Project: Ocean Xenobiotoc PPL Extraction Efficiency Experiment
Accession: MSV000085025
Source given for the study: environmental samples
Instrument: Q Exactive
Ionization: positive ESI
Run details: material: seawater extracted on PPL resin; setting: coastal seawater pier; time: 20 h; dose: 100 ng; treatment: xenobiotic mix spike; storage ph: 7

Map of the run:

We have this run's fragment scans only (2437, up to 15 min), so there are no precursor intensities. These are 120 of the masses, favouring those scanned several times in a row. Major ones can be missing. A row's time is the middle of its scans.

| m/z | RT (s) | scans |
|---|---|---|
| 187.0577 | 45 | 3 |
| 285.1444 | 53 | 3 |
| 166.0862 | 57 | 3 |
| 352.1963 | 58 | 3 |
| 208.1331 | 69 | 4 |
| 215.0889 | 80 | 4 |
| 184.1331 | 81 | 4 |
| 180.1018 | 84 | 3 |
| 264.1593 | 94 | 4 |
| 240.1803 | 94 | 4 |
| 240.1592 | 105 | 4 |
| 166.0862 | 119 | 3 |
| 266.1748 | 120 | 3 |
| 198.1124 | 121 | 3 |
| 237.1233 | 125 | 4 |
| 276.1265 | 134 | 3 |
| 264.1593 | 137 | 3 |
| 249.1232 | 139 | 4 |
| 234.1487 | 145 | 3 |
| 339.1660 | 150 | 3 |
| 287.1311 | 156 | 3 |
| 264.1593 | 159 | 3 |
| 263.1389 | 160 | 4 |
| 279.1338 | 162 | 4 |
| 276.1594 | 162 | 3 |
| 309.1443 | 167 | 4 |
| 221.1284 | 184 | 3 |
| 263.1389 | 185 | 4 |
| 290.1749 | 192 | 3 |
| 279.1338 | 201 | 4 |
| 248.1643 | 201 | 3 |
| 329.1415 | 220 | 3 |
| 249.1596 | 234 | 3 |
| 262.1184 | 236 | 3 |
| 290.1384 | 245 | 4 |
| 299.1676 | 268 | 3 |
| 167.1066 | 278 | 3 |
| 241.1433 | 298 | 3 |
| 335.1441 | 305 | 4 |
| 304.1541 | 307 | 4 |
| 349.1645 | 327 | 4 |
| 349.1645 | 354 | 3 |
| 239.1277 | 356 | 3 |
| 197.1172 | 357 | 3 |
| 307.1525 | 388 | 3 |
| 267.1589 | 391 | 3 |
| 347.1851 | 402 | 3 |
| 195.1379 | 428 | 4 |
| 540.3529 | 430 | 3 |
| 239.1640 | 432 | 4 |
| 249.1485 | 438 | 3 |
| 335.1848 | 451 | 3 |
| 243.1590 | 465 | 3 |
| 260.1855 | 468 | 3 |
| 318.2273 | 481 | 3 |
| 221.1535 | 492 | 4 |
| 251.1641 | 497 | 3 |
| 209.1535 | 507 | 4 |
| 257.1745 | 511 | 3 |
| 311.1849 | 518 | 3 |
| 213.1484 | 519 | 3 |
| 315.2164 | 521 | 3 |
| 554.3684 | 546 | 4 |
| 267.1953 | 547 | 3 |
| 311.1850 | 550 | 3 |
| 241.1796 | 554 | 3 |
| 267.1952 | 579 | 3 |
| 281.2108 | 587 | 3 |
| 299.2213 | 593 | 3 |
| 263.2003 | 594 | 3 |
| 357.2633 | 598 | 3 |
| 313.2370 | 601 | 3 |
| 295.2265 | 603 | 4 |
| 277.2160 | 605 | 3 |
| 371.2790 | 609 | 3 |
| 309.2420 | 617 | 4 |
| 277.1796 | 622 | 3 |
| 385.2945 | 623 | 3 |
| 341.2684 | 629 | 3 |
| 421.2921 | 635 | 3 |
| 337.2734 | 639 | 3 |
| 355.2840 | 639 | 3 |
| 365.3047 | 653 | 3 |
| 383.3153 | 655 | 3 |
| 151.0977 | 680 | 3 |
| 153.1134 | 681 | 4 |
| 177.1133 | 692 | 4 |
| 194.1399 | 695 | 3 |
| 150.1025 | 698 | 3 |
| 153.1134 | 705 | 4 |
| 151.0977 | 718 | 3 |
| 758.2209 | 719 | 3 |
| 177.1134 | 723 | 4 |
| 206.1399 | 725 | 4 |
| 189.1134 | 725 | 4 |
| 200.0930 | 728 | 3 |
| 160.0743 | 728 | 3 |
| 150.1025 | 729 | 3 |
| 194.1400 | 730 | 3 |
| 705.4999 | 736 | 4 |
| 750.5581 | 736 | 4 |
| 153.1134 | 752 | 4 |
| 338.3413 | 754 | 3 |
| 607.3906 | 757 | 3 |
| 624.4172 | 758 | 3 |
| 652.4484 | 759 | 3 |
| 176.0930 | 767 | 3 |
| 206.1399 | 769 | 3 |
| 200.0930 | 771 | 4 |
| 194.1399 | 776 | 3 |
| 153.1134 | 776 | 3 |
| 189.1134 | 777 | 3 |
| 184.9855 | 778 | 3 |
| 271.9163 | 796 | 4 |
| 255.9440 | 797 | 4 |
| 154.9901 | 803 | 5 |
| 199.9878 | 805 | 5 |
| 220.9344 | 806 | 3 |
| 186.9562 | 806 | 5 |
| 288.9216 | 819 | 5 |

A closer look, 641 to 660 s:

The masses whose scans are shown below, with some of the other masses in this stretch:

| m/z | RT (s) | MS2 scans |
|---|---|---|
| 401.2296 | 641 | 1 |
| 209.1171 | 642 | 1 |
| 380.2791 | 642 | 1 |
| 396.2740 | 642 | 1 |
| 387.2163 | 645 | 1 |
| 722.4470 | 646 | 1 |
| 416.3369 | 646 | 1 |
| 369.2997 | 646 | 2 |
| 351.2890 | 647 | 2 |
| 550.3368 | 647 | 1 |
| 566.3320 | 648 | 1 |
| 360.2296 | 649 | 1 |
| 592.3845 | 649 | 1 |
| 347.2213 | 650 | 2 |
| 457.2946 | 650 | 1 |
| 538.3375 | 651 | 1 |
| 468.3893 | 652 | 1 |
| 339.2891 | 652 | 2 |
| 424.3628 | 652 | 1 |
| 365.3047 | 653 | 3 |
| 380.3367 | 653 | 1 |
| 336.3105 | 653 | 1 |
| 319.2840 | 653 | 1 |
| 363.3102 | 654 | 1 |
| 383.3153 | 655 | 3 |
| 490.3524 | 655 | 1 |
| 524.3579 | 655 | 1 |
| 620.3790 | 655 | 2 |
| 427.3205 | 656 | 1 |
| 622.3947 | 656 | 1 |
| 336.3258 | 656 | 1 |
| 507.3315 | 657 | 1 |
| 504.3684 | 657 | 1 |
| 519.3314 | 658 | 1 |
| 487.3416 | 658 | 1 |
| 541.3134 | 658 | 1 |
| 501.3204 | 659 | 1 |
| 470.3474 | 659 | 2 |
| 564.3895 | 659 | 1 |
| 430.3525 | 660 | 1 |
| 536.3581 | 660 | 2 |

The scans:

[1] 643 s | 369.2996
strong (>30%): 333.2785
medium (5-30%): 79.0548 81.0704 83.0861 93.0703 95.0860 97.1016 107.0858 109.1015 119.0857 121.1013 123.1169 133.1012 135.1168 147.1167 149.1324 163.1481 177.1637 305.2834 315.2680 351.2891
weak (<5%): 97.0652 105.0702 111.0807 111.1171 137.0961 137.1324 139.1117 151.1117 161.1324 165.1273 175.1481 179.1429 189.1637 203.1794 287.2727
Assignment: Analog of FA 18:2; mass difference +88.0524, +C4H8O2. Ion C22H41O4+, neutral C22H40O4. Treat the relationship as a lead only.
Annotated peaks: 81.0704 C6H9+ | 83.0861 C6H11+ | 93.0703 C7H9+ | 95.0860 C7H11+ | 97.1016 C7H13+ | 105.0702 C8H9+ | 107.0858 C8H11+ | 109.1015 C8H13+ | 111.0807 C7H11O+ | 111.1171 C8H15+ | 119.0857 C9H11+ | 123.1169 C9H15+ | 135.1168 C10H15+ | 137.0961 C9H13O+ | 137.1324 C10H17+ | 139.1117 C9H15O+ | 147.1167 C11H15+ | 149.1324 C11H17+ | 151.1117 C10H15O+ | 161.1324 C12H17+ | 163.1481 C12H19+ | 165.1273 C11H17O+ | 175.1481 C13H19+ | 179.1429 C12H19O+ | 189.1637 C14H21+ | 333.2785 C22H37O2+ loss of 2 H2O | 351.2891 C22H39O3+ loss of H2O

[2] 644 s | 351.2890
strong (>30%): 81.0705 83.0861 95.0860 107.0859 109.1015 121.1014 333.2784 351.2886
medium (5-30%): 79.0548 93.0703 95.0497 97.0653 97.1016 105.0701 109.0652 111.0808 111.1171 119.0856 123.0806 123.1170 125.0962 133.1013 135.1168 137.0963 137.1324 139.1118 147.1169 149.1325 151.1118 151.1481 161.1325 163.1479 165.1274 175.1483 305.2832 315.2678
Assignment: Composition C22H39O3+; not identified further.
Annotated peaks: 79.0548 C6H7+ | 81.0705 C6H9+ | 83.0861 C6H11+ | 93.0703 C7H9+ | 95.0497 C6H7O+ | 95.0860 C7H11+ | 97.0653 C6H9O+ | 97.1016 C7H13+ | 105.0701 C8H9+ | 107.0859 C8H11+ | 109.0652 C7H9O+ | 109.1015 C8H13+ | 111.0808 C7H11O+ | 111.1171 C8H15+ | 119.0856 C9H11+ | 123.0806 C8H11O+ | 123.1170 C9H15+ | 125.0962 C8H13O+ | 135.1168 C10H15+ | 137.0963 C9H13O+ | 137.1324 C10H17+ | 139.1118 C9H15O+ | 147.1169 C11H15+ | 149.1325 C11H17+ | 151.1118 C10H15O+ | 151.1481 C11H19+ | 161.1325 C12H17+ | 163.1479 C12H19+ | 165.1274 C11H17O+ | 175.1483 C13H19+ | 315.2678 C22H35O+ loss of 2 H2O | 333.2784 C22H37O2+ loss of H2O | 351.2886 precursor

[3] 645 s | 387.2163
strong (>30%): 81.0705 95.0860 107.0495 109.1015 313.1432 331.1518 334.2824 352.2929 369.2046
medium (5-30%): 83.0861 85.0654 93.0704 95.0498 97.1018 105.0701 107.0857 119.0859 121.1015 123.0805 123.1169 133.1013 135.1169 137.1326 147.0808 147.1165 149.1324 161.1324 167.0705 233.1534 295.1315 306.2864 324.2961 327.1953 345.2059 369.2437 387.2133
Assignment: Composition C23H31O5+; not identified further.
Annotated peaks: 81.0705 C6H9+ | 83.0861 C6H11+ | 85.0654 C5H9O+ | 93.0704 C7H9+ | 95.0498 C6H7O+ | 95.0860 C7H11+ | 97.1018 C7H13+ | 105.0701 C8H9+ | 107.0495 C7H7O+ | 107.0857 C8H11+ | 109.1015 C8H13+ | 119.0859 C9H11+ | 123.0805 C8H11O+ | 123.1169 C9H15+ | 135.1169 C10H15+ | 137.1326 C10H17+ | 147.0808 C10H11O+ | 147.1165 C11H15+ | 149.1324 C11H17+ | 161.1324 C12H17+ | 167.0705 C9H11O3+ | 233.1534 C15H21O2+ | 313.1432 C19H21O4+ loss of C4H10O | 327.1953 C21H27O3+ loss of C2H4O2 | 345.2059 C21H29O4+ loss of C2H2O | 387.2133 precursor

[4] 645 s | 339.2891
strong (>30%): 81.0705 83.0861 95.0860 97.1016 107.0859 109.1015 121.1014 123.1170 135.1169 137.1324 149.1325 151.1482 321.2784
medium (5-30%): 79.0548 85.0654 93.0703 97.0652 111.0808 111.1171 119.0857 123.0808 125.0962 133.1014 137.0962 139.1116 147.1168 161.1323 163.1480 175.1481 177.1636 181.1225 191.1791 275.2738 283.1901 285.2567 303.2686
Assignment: Composition C21H39O3+; not identified further.
Annotated peaks: 79.0548 C6H7+ | 81.0705 C6H9+ | 83.0861 C6H11+ | 85.0654 C5H9O+ | 93.0703 C7H9+ | 95.0860 C7H11+ | 97.0652 C6H9O+ | 97.1016 C7H13+ | 107.0859 C8H11+ | 109.1015 C8H13+ | 111.0808 C7H11O+ | 111.1171 C8H15+ | 119.0857 C9H11+ | 123.0808 C8H11O+ | 123.1170 C9H15+ | 125.0962 C8H13O+ | 135.1169 C10H15+ | 137.0962 C9H13O+ | 137.1324 C10H17+ | 139.1116 C9H15O+ | 147.1168 C11H15+ | 149.1325 C11H17+ | 151.1482 C11H19+ | 161.1323 C12H17+ | 163.1480 C12H19+ | 175.1481 C13H19+ | 177.1636 C13H21+ | 181.1225 C11H17O2+ | 191.1791 C14H23+ | 275.2738 C20H35+ loss of CH2O2 + H2O | 303.2686 C21H35O+ loss of 2 H2O | 321.2784 C21H37O2+ loss of H2O

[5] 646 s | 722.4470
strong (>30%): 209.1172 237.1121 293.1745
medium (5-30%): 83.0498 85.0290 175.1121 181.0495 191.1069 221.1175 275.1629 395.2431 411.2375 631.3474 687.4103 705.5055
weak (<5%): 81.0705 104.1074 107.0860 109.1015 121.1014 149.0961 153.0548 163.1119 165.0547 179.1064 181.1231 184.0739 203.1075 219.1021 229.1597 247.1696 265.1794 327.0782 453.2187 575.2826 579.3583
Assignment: Ion formula probably C39H64NO11+.
Annotated peaks: 83.0498 C5H7O+ | 85.0290 C4H5O2+ | 153.0548 C8H9O3+ | 175.1121 C12H15O+ | 181.0495 C9H9O4+ | 191.1069 C12H15O2+ | 209.1172 C12H17O3+ | 219.1021 C13H15O3+ | 221.1175 C13H17O3+ | 237.1121 C13H17O4+ | 293.1745 C17H25O4+ | 395.2431 C22H35O6+ | 411.2375 C22H35O7+ | 687.4103 C39H59O10+ loss of H2O + NH3

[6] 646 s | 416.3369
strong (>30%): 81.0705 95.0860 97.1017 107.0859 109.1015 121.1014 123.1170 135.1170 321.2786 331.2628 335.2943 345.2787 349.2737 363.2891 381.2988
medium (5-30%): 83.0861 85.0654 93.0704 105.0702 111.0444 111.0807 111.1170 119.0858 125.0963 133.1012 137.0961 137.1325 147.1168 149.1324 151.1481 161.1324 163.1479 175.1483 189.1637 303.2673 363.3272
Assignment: C23H46NO5+; most likely C23H42O5 as [M+NH4]+. No structure assigned.
Annotated peaks: 81.0705 C6H9+ | 83.0861 C6H11+ | 85.0654 C5H9O+ | 93.0704 C7H9+ | 95.0860 C7H11+ | 97.1017 C7H13+ | 105.0702 C8H9+ | 107.0859 C8H11+ | 109.1015 C8H13+ | 111.0444 C6H7O2+ | 111.0807 C7H11O+ | 111.1170 C8H15+ | 119.0858 C9H11+ | 123.1170 C9H15+ | 125.0963 C8H13O+ | 135.1170 C10H15+ | 137.0961 C9H13O+ | 137.1325 C10H17+ | 147.1168 C11H15+ | 149.1324 C11H17+ | 151.1481 C11H19+ | 161.1324 C12H17+ | 163.1479 C12H19+ | 175.1483 C13H19+ | 189.1637 C14H21+ | 321.2786 C21H37O2+ | 331.2628 C22H35O2+ | 335.2943 C22H39O2+ | 345.2787 C23H37O2+ | 349.2737 C22H37O3+ | 363.2891 C23H39O3+ loss of 2 H2O + NH3

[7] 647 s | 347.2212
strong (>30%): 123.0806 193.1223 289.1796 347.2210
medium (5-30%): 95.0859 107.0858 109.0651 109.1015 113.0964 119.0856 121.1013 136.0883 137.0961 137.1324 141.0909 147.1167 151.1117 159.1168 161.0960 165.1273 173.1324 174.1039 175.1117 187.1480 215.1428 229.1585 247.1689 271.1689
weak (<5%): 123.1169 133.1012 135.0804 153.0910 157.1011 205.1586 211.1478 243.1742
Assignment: Composition C21H31O4+; not identified further.
Annotated peaks: 95.0859 C7H11+ | 107.0858 C8H11+ | 109.0651 C7H9O+ | 109.1015 C8H13+ | 113.0964 C7H13O+ | 119.0856 C9H11+ | 123.0806 C8H11O+ | 123.1169 C9H15+ | 135.0804 C9H11O+ | 137.0961 C9H13O+ | 137.1324 C10H17+ | 141.0909 C8H13O2+ | 147.1167 C11H15+ | 151.1117 C10H15O+ | 153.0910 C9H13O2+ | 157.1011 C12H13+ | 159.1168 C12H15+ | 161.0960 C11H13O+ | 165.1273 C11H17O+ | 173.1324 C13H17+ | 175.1117 C12H15O+ | 187.1480 C14H19+ | 193.1223 C12H17O2+ | 205.1586 C14H21O+ | 211.1478 C16H19+ | 215.1428 C15H19O+ | 229.1585 C16H21O+ | 243.1742 C17H23O+ | 247.1689 C16H23O2+ | 271.1689 C18H23O2+ loss of C3H8O2 | 289.1796 C18H25O3+ loss of C3H6O | 347.2210 precursor

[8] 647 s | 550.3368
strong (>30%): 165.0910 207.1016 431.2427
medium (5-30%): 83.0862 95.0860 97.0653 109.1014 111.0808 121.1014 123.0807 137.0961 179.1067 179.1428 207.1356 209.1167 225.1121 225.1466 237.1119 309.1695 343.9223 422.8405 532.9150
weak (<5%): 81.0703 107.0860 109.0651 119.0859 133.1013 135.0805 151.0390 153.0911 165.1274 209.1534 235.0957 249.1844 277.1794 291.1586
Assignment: C30H48NO8+; most likely C30H44O8 as [M+NH4]+. No structure assigned.
Annotated peaks: 81.0703 C6H9+ | 83.0862 C6H11+ | 95.0860 C7H11+ | 97.0653 C6H9O+ | 107.0860 C8H11+ | 109.1014 C8H13+ | 111.0808 C7H11O+ | 119.0859 C9H11+ | 123.0807 C8H11O+ | 137.0961 C9H13O+ | 153.0911 C9H13O2+ | 165.0910 C10H13O2+ | 165.1274 C11H17O+ | 179.1067 C11H15O2+ | 179.1428 C12H19O+ | 207.1016 C12H15O3+ | 209.1167 C12H17O3+ | 225.1121 C12H17O4+ | 237.1119 C13H17O4+ | 291.1586 C17H23O4+ | 309.1695 C17H25O5+ | 431.2427 C25H35O6+

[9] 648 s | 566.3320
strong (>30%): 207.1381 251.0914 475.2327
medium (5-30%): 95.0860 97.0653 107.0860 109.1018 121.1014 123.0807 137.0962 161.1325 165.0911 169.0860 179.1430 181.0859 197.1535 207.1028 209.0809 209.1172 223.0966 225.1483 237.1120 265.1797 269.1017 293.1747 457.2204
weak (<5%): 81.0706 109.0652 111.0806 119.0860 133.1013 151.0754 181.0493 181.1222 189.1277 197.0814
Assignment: Ion formula probably C30H48NO9+.
Annotated peaks: 81.0706 C6H9+ | 95.0860 C7H11+ | 97.0653 C6H9O+ | 107.0860 C8H11+ | 109.0652 C7H9O+ | 109.1018 C8H13+ | 111.0806 C7H11O+ | 119.0860 C9H11+ | 123.0807 C8H11O+ | 137.0962 C9H13O+ | 151.0754 C9H11O2+ | 161.1325 C12H17+ | 165.0911 C10H13O2+ | 169.0860 C9H13O3+ | 179.1430 C12H19O+ | 181.0859 C10H13O3+ | 181.1222 C11H17O2+ | 197.0814 C10H13O4+ | 197.1535 C12H21O2+ | 207.1028 C12H15O3+ | 207.1381 C13H19O2+ | 209.0809 C11H13O4+ | 209.1172 C12H17O3+ | 223.0966 C12H15O4+ | 225.1483 C13H21O3+ | 237.1120 C13H17O4+ | 251.0914 C13H15O5+ | 265.1797 C16H25O3+ | 269.1017 C13H17O6+ | 293.1747 C17H25O4+

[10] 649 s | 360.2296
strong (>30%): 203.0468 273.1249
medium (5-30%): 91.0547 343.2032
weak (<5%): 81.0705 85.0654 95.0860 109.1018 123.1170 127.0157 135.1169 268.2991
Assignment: Ion formula probably C18H35NO4P+.
Candidates for C18H31O4P [M+NH4]+, with the chance of each: CCC(C)(C)c1ccc(OP(=O)(OC)OC)c(C(C)(C)CC)c1 (in silico) 18% | other 82%
Annotated peaks: 91.0547 C7H7+ | 95.0860 C7H11+ | 203.0468 C8H12O4P+ | 273.1249 C13H22O4P+ loss of C5H13N | 343.2032 C18H32O4P+ loss of NH3

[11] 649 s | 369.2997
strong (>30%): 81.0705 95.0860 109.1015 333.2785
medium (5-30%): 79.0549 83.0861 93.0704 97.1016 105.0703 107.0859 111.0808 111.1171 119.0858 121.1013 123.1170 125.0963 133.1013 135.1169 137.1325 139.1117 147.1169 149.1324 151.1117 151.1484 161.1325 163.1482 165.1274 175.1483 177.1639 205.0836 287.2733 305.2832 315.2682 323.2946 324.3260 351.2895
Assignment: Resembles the [M+H]+ spectrum of Nephromopsic acid (CCCCCCCCCCCCCC1OC(=O)C(C)C1C(=O)O, m/z 327.2530); the precursor differs by +C3H6. Formula C22H40O4, [M+H]+. Treat the relationship as a lead only.
Annotated peaks: 79.0549 C6H7+ | 81.0705 C6H9+ | 83.0861 C6H11+ | 93.0704 C7H9+ | 95.0860 C7H11+ | 97.1016 C7H13+ | 105.0703 C8H9+ | 107.0859 C8H11+ | 109.1015 C8H13+ | 111.1171 C8H15+ | 119.0858 C9H11+ | 123.1170 C9H15+ | 135.1169 C10H15+ | 137.1325 C10H17+ | 139.1117 C9H15O+ | 147.1169 C11H15+ | 149.1324 C11H17+ | 151.1117 C10H15O+ | 151.1484 C11H19+ | 161.1325 C12H17+ | 163.1482 C12H19+ | 165.1274 C11H17O+ | 175.1483 C13H19+ | 177.1639 C13H21+ | 287.2733 C21H35+ | 315.2682 C22H35O+ loss of 3 H2O | 323.2946 C21H39O2+ loss of CH2O2 | 333.2785 C22H37O2+ loss of 2 H2O | 351.2895 C22H39O3+ loss of H2O

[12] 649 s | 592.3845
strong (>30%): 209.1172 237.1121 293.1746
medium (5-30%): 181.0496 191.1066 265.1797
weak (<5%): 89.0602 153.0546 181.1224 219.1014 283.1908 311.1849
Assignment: Candidate ion formulas, none certain: C33H54NO8+ 0.80. Assuming C33H54NO8+: assigned ions: 293.1746 C17H25O4+, 265.1797 C16H25O3+, 237.1121 C13H17O4+, 209.1172 C12H17O3+, 191.1066 C12H15O2+, 181.0496 C9H9O4+. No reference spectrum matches.

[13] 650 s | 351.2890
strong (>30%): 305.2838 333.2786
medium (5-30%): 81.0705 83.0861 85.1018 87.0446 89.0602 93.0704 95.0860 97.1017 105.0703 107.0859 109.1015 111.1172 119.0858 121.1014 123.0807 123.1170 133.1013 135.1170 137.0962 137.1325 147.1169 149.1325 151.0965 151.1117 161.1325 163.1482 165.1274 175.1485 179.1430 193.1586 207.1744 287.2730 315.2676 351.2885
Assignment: Elutes with scan 11, and together they fit one molecule, C22H40O4, as [M+H]+ there and [M+H-H2O]+ here. So this ion is probably C22H39O3+.
Annotated peaks: 81.0705 C6H9+ | 83.0861 C6H11+ | 85.1018 C6H13+ | 87.0446 C4H7O2+ | 93.0704 C7H9+ | 95.0860 C7H11+ | 97.1017 C7H13+ | 105.0703 C8H9+ | 107.0859 C8H11+ | 109.1015 C8H13+ | 111.1172 C8H15+ | 119.0858 C9H11+ | 123.0807 C8H11O+ | 123.1170 C9H15+ | 135.1170 C10H15+ | 137.0962 C9H13O+ | 137.1325 C10H17+ | 147.1169 C11H15+ | 149.1325 C11H17+ | 151.1117 C10H15O+ | 161.1325 C12H17+ | 163.1482 C12H19+ | 165.1274 C11H17O+ | 175.1485 C13H19+ | 179.1430 C12H19O+ | 193.1586 C13H21O+ | 207.1744 C14H23O+ | 287.2730 C21H35+ loss of CH2O2 + H2O | 305.2838 C21H37O+ loss of CH2O2 | 333.2786 C22H37O2+ loss of H2O | 351.2885 precursor

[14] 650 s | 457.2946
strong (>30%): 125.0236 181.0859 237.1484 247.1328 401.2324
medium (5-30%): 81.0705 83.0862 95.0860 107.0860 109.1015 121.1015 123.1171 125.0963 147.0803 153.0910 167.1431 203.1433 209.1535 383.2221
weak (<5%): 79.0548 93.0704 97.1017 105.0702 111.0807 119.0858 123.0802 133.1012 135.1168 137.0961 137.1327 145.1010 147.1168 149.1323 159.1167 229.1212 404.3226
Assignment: Mass differences fit C4H8 to 401.2324. Candidate ion formulas, none certain: C28H41O5+ 0.90. Assuming C28H41O5+: assigned ions: 401.2324 C24H33O5+, 383.2221 C24H31O4+, 247.1328 C15H19O3+, 237.1484 C14H21O3+, 209.1535 C13H21O2+, 203.1433 C14H19O+, 181.0859 C10H13O3+, 167.1431 C11H19O+, 153.0910 C9H13O2+, 149.1323 C11H17+, 147.0803 C10H11O+, 135.1168 C10H15+, 125.0963 C8H13O+, 125.0236 C6H5O3+, 123.1171 C9H15+, 109.1015 C8H13+, 107.0860 C8H11+, 95.0860 C7H11+, 83.0862 C6H11+, 81.0705 C6H9+. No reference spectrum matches.

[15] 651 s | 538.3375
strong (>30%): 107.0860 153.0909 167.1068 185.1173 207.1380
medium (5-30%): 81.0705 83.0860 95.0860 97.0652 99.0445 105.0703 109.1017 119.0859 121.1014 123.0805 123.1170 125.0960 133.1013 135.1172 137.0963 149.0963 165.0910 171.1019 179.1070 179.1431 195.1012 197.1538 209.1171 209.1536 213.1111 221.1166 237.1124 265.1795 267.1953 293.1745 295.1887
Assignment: Ion formula probably C29H48NO8+.
Annotated peaks: 81.0705 C6H9+ | 83.0860 C6H11+ | 95.0860 C7H11+ | 97.0652 C6H9O+ | 99.0445 C5H7O2+ | 105.0703 C8H9+ | 107.0860 C8H11+ | 109.1017 C8H13+ | 119.0859 C9H11+ | 123.0805 C8H11O+ | 123.1170 C9H15+ | 125.0960 C8H13O+ | 135.1172 C10H15+ | 137.0963 C9H13O+ | 149.0963 C10H13O+ | 153.0909 C9H13O2+ | 165.0910 C10H13O2+ | 167.1068 C10H15O2+ | 171.1019 C9H15O3+ | 179.1070 C11H15O2+ | 179.1431 C12H19O+ | 185.1173 C10H17O3+ | 195.1012 C11H15O3+ | 197.1538 C12H21O2+ | 207.1380 C13H19O2+ | 209.1171 C12H17O3+ | 209.1536 C13H21O2+ | 221.1166 C13H17O3+ | 237.1124 C13H17O4+ | 265.1795 C16H25O3+ | 267.1953 C16H27O3+ | 293.1745 C17H25O4+

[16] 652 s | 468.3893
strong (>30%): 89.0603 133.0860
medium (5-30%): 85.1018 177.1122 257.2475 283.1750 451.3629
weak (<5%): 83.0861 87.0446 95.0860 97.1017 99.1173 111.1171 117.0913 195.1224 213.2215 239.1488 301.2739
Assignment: C24H54NO7+; most likely C24H50O7 as [M+NH4]+. No structure assigned.
Candidates for C24H50O7 [M+NH4]+, with the chance of each: Hexaethylene glycol monododecyl ether, CCCCCCCCCCCCOCCOCCOCCOCCOCCOCCO 38% | CCCCCCCCCCC(C)OCCOCCOCCOCCOCCOCCO (in silico) 5% | other 57%
Annotated peaks: 85.1018 C6H13+ | 97.1017 C7H13+ | 257.2475 C16H33O2+ | 283.1750 C12H27O7+ | 451.3629 C24H51O7+ loss of NH3

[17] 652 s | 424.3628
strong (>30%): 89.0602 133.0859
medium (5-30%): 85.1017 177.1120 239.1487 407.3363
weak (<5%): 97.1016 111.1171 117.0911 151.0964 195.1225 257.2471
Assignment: [M+NH4]+ of C22H46O6; probably Laureth-5, CCCCCCCCCCCCOCCOCCOCCOCCOCCO or a near isomer.
Annotated peaks: 85.1017 C6H13+ | 151.0964 C6H15O4+ | 239.1487 C10H23O6+ | 407.3363 C22H47O6+ loss of NH3

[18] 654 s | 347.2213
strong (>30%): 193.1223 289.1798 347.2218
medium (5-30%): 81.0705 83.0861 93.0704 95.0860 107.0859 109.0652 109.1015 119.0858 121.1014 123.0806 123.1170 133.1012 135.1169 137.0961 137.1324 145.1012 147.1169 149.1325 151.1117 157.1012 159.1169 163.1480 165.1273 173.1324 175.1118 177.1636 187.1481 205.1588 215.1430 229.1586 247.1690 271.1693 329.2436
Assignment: Composition C21H31O4+; not identified further.
Annotated peaks: 81.0705 C6H9+ | 83.0861 C6H11+ | 93.0704 C7H9+ | 95.0860 C7H11+ | 107.0859 C8H11+ | 109.0652 C7H9O+ | 109.1015 C8H13+ | 119.0858 C9H11+ | 123.0806 C8H11O+ | 123.1170 C9H15+ | 135.1169 C10H15+ | 137.0961 C9H13O+ | 137.1324 C10H17+ | 145.1012 C11H13+ | 147.1169 C11H15+ | 149.1325 C11H17+ | 151.1117 C10H15O+ | 157.1012 C12H13+ | 159.1169 C12H15+ | 163.1480 C12H19+ | 165.1273 C11H17O+ | 173.1324 C13H17+ | 175.1118 C12H15O+ | 177.1636 C13H21+ | 187.1481 C14H19+ | 193.1223 C12H17O2+ | 205.1588 C14H21O+ | 215.1430 C15H19O+ | 229.1586 C16H21O+ | 247.1690 C16H23O2+ | 271.1693 C18H23O2+ loss of C3H8O2 | 289.1798 C18H25O3+ loss of C3H6O | 347.2218 precursor

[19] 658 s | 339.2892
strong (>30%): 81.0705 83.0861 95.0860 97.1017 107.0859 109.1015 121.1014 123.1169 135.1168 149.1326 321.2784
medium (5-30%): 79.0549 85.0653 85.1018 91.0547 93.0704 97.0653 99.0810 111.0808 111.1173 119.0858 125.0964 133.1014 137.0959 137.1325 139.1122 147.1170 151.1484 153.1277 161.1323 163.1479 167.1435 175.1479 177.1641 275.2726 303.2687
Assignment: Composition C21H39O3+; not identified further.
Annotated peaks: 79.0549 C6H7+ | 81.0705 C6H9+ | 83.0861 C6H11+ | 85.0653 C5H9O+ | 85.1018 C6H13+ | 91.0547 C7H7+ | 93.0704 C7H9+ | 95.0860 C7H11+ | 97.0653 C6H9O+ | 97.1017 C7H13+ | 99.0810 C6H11O+ | 107.0859 C8H11+ | 109.1015 C8H13+ | 111.0808 C7H11O+ | 111.1173 C8H15+ | 119.0858 C9H11+ | 123.1169 C9H15+ | 125.0964 C8H13O+ | 135.1168 C10H15+ | 137.0959 C9H13O+ | 137.1325 C10H17+ | 139.1122 C9H15O+ | 147.1170 C11H15+ | 149.1326 C11H17+ | 151.1484 C11H19+ | 153.1277 C10H17O+ | 161.1323 C12H17+ | 163.1479 C12H19+ | 167.1435 C11H19O+ | 175.1479 C13H19+ | 177.1641 C13H21+ | 303.2687 C21H35O+ loss of 2 H2O | 321.2784 C21H37O2+ loss of H2O

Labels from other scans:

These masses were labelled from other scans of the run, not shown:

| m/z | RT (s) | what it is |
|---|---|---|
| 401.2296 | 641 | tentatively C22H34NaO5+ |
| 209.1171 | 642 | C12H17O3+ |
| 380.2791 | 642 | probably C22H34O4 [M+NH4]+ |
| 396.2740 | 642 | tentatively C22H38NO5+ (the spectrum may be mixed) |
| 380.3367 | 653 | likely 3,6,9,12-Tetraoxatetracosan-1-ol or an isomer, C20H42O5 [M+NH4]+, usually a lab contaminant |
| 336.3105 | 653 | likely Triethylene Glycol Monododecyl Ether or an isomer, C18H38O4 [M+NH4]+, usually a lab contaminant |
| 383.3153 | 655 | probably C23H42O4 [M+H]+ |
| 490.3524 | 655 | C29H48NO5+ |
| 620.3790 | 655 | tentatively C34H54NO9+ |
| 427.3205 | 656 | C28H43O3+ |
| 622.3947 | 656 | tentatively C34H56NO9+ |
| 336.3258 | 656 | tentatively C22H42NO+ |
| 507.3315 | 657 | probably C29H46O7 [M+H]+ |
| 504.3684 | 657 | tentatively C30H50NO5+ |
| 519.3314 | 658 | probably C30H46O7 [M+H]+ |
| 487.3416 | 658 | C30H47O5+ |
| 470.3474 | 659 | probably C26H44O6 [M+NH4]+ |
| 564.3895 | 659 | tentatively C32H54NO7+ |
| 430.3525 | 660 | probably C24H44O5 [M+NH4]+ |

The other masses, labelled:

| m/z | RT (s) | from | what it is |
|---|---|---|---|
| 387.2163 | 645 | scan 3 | C23H31O5+ |
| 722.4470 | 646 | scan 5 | tentatively C39H64NO11+ |
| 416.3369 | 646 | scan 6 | probably C23H42O5 [M+NH4]+ |
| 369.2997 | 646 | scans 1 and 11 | probably C22H40O4 [M+H]+ |
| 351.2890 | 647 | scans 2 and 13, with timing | probably [M+H-H2O]+ of the molecule that gives 369.2997 (C22H40O4) |
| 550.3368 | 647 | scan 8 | probably C30H44O8 [M+NH4]+ |
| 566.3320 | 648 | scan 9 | tentatively C30H48NO9+ |
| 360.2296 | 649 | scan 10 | tentatively C18H35NO4P+ |
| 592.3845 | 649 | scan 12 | unlabelled |
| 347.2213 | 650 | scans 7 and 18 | C21H31O4+ |
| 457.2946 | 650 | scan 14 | unlabelled |
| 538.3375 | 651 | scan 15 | tentatively C29H48NO8+ |
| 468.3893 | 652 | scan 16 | probably C24H50O7 [M+NH4]+, in a PEG-type series, so probably a contaminant |
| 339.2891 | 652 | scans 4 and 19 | C21H39O3+ |
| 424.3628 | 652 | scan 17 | likely Laureth-5 or an isomer, C22H46O6 [M+NH4]+, usually a lab contaminant |
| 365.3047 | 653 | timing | probably [M+H-H2O]+ of the molecule that gives 383.3153 (C23H42O4) |
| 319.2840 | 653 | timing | probably [M+H]+ of the molecule that gives 336.3105 (likely Triethylene Glycol Monododecyl Ether or an isomer), usually a lab contaminant |
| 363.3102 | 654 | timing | probably [M+H]+ of the molecule that gives 380.3367 (likely 3,6,9,12-Tetraoxatetracosan-1-ol or an isomer), usually a lab contaminant |
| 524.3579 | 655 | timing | probably [M+NH4]+ of the molecule that gives 507.3315 (C29H46O7) |
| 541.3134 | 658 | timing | probably [M+Na]+ of the molecule that gives 519.3314 (C30H46O7) |
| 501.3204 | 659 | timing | probably [M+H-H2O]+ of the molecule that gives 519.3314 (C30H46O7) |
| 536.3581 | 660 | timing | probably [M+NH4]+ of the molecule that gives 519.3314 (C30H46O7) |

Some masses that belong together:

- At 646 s, 2 masses probably come from one molecule, C22H40O4: 369.2997 [M+H]+ and 351.2890 [M+H-H2O]+.
- At 653 s, 2 masses probably come from one molecule, likely 3,6,9,12-Tetraoxatetracosan-1-ol or an isomer (C20H42O5), usually a lab contaminant: 380.3367 [M+NH4]+ and 363.3102 [M+H]+.
- At 653 s, 2 masses probably come from one molecule, likely Triethylene Glycol Monododecyl Ether or an isomer (C18H38O4), usually a lab contaminant: 336.3105 [M+NH4]+ and 319.2840 [M+H]+.
- At 655 s, 2 masses probably come from one molecule, C23H42O4: 383.3153 [M+H]+ and 365.3047 [M+H-H2O]+.
- At 657 s, 2 masses probably come from one molecule, C29H46O7: 507.3315 [M+H]+ and 524.3579 [M+NH4]+.
- At 658 s, 4 masses probably come from one molecule, C30H46O7: 519.3314 [M+H]+, 541.3134 [M+Na]+, 536.3581 [M+NH4]+ and 501.3204 [M+H-H2O]+.